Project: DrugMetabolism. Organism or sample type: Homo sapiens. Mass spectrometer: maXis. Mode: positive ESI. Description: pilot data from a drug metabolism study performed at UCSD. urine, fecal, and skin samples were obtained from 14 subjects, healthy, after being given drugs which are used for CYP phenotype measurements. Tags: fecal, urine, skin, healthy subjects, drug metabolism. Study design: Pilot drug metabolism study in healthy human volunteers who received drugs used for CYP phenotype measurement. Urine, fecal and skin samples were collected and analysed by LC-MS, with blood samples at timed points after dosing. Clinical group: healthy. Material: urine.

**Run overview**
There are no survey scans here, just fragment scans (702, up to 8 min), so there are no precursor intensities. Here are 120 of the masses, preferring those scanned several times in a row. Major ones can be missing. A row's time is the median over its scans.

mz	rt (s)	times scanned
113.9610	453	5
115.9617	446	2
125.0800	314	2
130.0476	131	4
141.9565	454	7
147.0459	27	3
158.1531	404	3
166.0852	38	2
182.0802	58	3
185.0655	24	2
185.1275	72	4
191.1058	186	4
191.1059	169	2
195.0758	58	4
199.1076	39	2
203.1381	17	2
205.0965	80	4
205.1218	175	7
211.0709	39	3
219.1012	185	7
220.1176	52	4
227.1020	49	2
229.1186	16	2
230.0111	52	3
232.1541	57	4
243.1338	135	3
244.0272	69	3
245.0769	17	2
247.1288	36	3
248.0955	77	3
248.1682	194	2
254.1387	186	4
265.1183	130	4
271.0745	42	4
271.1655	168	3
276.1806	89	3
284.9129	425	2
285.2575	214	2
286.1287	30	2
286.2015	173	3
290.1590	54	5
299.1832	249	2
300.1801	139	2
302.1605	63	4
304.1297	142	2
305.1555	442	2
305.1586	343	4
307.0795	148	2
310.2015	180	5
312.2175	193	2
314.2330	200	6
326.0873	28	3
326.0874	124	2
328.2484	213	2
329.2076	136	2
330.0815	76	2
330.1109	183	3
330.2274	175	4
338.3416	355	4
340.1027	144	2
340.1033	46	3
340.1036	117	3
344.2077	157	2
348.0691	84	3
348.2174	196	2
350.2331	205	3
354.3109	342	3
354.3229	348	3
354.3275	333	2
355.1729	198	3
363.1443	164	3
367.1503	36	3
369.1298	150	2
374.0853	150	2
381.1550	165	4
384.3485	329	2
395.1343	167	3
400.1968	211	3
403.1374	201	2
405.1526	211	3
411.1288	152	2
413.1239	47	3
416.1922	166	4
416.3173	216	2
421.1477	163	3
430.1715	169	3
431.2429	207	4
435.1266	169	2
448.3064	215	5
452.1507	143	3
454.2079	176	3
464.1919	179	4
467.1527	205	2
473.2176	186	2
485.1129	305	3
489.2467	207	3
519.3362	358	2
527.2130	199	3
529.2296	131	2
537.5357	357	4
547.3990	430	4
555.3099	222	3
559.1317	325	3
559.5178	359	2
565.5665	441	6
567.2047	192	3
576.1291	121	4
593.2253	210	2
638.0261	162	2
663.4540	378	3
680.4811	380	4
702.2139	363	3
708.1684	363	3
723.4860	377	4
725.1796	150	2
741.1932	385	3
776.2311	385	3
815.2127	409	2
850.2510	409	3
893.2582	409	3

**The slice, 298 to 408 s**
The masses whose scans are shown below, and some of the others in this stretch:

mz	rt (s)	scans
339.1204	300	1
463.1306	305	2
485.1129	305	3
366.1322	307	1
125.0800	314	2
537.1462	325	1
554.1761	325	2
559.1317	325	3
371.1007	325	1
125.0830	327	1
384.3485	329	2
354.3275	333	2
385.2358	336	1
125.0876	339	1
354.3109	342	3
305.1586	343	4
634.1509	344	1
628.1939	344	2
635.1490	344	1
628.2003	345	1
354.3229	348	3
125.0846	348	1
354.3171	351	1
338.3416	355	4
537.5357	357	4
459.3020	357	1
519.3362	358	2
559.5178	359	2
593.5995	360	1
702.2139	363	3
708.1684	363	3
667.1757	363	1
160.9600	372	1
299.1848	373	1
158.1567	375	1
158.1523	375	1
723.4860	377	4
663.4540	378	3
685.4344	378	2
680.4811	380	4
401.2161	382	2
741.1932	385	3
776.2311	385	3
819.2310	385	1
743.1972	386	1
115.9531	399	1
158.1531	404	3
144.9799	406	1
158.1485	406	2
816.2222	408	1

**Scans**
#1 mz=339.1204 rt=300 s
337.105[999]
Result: Candidate ion formulas, none certain: C20H19O5+, score 0.34.

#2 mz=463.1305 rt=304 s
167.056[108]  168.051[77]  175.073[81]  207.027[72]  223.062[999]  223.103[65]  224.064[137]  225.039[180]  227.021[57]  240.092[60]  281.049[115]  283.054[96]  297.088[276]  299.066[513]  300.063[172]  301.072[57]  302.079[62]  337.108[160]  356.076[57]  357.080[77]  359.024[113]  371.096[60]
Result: Likely siloxane background ion.

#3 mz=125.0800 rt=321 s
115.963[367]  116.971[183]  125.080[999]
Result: Likely inorganic or metal-containing ion. A better scan would help confirm this.

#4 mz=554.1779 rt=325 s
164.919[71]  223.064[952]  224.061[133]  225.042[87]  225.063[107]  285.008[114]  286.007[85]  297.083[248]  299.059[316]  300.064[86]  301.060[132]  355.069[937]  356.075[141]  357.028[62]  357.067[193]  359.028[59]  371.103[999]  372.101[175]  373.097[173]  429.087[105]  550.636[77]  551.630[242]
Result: Likely siloxane background ion.

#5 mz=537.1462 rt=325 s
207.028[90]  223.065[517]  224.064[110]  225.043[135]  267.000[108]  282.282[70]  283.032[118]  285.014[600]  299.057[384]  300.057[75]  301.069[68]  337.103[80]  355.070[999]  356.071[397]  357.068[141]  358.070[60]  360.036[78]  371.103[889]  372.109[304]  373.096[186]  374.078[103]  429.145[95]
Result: Likely siloxane background ion.

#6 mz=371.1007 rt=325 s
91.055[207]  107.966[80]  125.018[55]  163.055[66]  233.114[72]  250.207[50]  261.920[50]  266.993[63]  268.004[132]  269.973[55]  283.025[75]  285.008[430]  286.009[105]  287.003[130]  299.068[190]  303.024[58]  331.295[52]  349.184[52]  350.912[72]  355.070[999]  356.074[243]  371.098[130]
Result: Likely siloxane background ion.

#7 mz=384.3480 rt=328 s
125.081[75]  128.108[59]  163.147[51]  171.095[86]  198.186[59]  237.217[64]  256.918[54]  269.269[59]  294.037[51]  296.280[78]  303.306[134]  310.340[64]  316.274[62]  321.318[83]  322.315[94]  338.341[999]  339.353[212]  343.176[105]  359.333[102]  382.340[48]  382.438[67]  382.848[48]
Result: Tentative composition C23H46NO3+.
Assigned peaks:
163.147 C12H19+
237.217 C16H29O+ (C7H17NO2 lost)
338.341 C22H44NO+ (CH2O2 lost)

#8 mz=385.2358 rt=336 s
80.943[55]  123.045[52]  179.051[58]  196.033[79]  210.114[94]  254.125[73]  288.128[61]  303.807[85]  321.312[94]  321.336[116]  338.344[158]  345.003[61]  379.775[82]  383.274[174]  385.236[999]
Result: The ion is C22H34NaO4+. This ion alone may not settle the call.

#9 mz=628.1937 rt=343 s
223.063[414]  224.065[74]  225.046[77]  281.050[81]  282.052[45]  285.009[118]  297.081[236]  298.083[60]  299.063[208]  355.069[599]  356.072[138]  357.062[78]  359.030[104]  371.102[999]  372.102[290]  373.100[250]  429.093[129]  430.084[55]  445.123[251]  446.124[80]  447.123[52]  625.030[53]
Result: Likely siloxane background ion.

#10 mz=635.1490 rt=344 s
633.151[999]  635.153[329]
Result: Tentative composition C27H30NaO16+. What was isolated is the M+2 isotope of that ion.

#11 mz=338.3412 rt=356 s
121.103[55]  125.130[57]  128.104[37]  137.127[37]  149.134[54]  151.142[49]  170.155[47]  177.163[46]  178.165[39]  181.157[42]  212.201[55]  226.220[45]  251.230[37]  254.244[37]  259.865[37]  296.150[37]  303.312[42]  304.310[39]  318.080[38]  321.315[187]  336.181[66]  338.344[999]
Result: Tentative composition C22H44NO+.

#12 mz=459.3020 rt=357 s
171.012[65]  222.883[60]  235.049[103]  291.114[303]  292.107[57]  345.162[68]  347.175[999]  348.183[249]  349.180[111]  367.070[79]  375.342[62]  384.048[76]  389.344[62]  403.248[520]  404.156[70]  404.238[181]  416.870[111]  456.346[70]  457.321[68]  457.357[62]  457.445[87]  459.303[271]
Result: Tentative composition C30H39N2O2+. A better scan would help confirm this.
Assigned peaks:
347.175 C22H23N2O2+ (C8H16 lost)
Possible structures for C30H38N2O2 [M+H]+ (probability):
20% Elacestrant, CCNCCc1ccc(CN(CC)c2cc(OC)ccc2C2CCc3cc(O)ccc3C2)cc1
80% something else

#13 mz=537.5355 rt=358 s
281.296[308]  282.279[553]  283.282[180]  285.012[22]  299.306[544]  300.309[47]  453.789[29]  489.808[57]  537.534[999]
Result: Tentatively N-[2-(hexadecanoylamino)ethyl]hexadecanamide, CCCCCCCCCCCCCCCC(=O)NCCNC(=O)CCCCCCCCCCCCCCC or a related isomer (C34H68N2O2, [M+H]+). A better scan would help confirm this.
Assigned peaks:
282.279 C18H36NO+
299.306 C18H39N2O+
537.534 C34H69N2O2+ (precursor)

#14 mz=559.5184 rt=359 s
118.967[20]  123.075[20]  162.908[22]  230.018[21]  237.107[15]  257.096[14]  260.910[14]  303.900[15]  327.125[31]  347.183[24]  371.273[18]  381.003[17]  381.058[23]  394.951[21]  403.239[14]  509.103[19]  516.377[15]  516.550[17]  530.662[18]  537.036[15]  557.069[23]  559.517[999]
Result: Comes out with scan 13, and the two masses fit one molecule, C34H68N2O2, as [M+H]+ there and [M+Na]+ here. So this ion is probably C34H68N2NaO2+.

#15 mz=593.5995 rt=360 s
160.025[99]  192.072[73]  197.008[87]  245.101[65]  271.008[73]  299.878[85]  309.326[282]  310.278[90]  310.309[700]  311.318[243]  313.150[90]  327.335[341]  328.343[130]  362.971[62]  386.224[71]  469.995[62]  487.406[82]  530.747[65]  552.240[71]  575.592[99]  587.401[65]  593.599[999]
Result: Tentative composition C38H77N2O2+.
Assigned peaks:
309.326 C20H41N2+
310.309 C20H40NO+
327.335 C20H43N2O+
593.599 C38H77N2O2+ (precursor)
Possible structures for C38H76N2O2 [M+H]+ (probability):
48% CCCCCCCCCCCCCCCCCC(=O)NCCNC(=O)CCCCCCCCCCCCCCCCC
52% something else

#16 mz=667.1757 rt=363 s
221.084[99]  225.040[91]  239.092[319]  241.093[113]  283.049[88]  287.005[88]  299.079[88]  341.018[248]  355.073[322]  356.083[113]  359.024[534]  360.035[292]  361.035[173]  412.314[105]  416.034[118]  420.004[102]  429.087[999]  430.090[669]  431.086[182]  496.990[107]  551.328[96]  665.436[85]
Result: Likely siloxane background ion. A better scan would help confirm this.

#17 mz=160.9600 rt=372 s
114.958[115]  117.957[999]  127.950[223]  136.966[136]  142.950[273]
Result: Likely inorganic or metal-containing ion.

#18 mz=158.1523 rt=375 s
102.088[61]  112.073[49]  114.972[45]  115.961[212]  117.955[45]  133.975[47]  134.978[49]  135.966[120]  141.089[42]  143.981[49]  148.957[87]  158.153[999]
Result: Likely inorganic or metal-containing ion.

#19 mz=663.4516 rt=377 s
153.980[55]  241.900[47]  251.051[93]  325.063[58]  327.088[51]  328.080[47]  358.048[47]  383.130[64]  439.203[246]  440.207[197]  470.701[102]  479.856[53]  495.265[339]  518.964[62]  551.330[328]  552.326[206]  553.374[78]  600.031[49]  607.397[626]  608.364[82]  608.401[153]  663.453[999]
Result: Tentative composition C42H64O4P+.

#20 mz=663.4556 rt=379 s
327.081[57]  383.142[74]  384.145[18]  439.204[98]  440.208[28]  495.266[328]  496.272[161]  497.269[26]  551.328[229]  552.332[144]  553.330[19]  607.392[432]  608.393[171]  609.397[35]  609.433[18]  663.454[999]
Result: Level 2: Tris(2,4-di-tert-butylphenyl)phosphate | C42H63O4P | [M+H]+ | CC(C)(C)c1ccc(OP(=O)(Oc2ccc(C(C)(C)C)cc2C(C)(C)C)Oc2ccc(C(C)(C)C)cc2C(C)(C)C)c(C(C)(C)C)c1.
Assigned peaks:
495.266 C30H40O4P+ (C12H24 lost)
551.328 C34H48O4P+ (C8H16 lost)
607.392 C38H56O4P+ (C4H8 lost)
663.454 C42H64O4P+ (precursor)

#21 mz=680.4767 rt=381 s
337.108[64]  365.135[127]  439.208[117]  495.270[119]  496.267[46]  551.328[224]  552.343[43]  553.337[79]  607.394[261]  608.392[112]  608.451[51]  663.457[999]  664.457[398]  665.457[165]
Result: Appears at about the same time as scan 20, and together they fit one molecule, C42H63O4P, as [M+H]+ there and [M+NH4]+ here. So this ion is probably C42H67NO4P+.

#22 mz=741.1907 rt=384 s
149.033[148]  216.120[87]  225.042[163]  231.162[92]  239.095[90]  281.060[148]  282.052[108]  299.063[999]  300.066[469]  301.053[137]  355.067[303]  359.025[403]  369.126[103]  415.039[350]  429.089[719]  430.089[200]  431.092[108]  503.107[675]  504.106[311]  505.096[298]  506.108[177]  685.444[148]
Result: Likely siloxane background ion. A better scan would help confirm this.

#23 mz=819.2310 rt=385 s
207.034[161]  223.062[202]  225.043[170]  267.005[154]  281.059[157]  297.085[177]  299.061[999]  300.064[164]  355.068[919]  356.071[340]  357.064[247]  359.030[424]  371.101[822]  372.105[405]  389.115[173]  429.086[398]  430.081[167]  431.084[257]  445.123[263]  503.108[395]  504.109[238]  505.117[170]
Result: Likely siloxane background ion.

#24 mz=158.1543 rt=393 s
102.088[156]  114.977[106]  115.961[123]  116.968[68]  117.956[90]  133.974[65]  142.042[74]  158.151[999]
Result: Likely inorganic or metal-containing ion. A better scan would help confirm this.

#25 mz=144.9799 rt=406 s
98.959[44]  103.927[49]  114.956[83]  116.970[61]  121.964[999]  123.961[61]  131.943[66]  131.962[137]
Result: Likely inorganic or metal-containing ion. A better scan would help confirm this.

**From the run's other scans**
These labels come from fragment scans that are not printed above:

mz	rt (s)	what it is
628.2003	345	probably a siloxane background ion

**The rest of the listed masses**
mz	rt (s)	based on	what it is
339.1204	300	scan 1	unknown
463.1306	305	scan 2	probably a siloxane background ion
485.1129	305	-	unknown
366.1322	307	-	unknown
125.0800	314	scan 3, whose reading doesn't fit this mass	unknown
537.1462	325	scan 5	probably a siloxane background ion
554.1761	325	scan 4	probably a siloxane background ion
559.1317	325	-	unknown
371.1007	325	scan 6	probably a siloxane background ion
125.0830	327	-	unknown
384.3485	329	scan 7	tentatively C23H46NO3+
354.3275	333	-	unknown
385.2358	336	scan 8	probably C22H34NaO4+
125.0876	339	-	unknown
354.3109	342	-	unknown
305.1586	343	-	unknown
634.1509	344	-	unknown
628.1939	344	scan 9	probably a siloxane background ion
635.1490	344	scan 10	perhaps an isotope peak of C27H30NaO16+
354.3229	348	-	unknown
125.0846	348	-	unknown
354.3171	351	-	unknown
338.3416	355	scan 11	tentatively C22H44NO+
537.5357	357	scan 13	tentatively N-[2-(hexadecanoylamino)ethyl]hexadecanamide or an isomer, C34H68N2O2 [M+H]+, usually a lab contaminant
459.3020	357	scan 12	tentatively C30H39N2O2+
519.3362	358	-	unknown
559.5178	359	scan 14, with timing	probably [M+Na]+ of the molecule that gives 537.5357 (tentatively N-[2-(hexadecanoylamino)ethyl]hexadecanamide or an isomer), usually a lab contaminant
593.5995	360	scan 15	tentatively C38H77N2O2+
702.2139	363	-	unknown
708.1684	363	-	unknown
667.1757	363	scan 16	probably a siloxane background ion
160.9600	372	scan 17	probably an inorganic or metal-containing ion
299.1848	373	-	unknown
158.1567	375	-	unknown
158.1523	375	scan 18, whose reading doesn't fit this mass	unknown
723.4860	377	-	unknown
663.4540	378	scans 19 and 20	putatively Tris(2,4-di-tert-butylphenyl)phosphate, C42H63O4P [M+H]+, usually a lab contaminant
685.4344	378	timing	probably [M+Na]+ of the molecule that gives 663.4540 (putatively Tris(2,4-di-tert-butylphenyl)phosphate), usually a lab contaminant
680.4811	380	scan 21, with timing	probably [M+NH4]+ of the molecule that gives 663.4540 (putatively Tris(2,4-di-tert-butylphenyl)phosphate), usually a lab contaminant
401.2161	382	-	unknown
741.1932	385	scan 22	probably a siloxane background ion
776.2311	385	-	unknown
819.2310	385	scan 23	probably a siloxane background ion
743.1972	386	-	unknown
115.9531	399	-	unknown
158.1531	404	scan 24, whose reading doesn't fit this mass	unknown
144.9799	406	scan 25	probably an inorganic or metal-containing ion
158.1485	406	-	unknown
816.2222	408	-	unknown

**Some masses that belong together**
- At 357 s, 2 masses probably come from one molecule, tentatively N-[2-(hexadecanoylamino)ethyl]hexadecanamide or an isomer (C34H68N2O2), usually a lab contaminant: 537.5357 [M+H]+ and 559.5178 [M+Na]+.
- At 378 s, 3 masses probably come from one molecule, putatively Tris(2,4-di-tert-butylphenyl)phosphate (C42H63O4P), usually a lab contaminant: 663.4540 [M+H]+, 685.4344 [M+Na]+ and 680.4811 [M+NH4]+.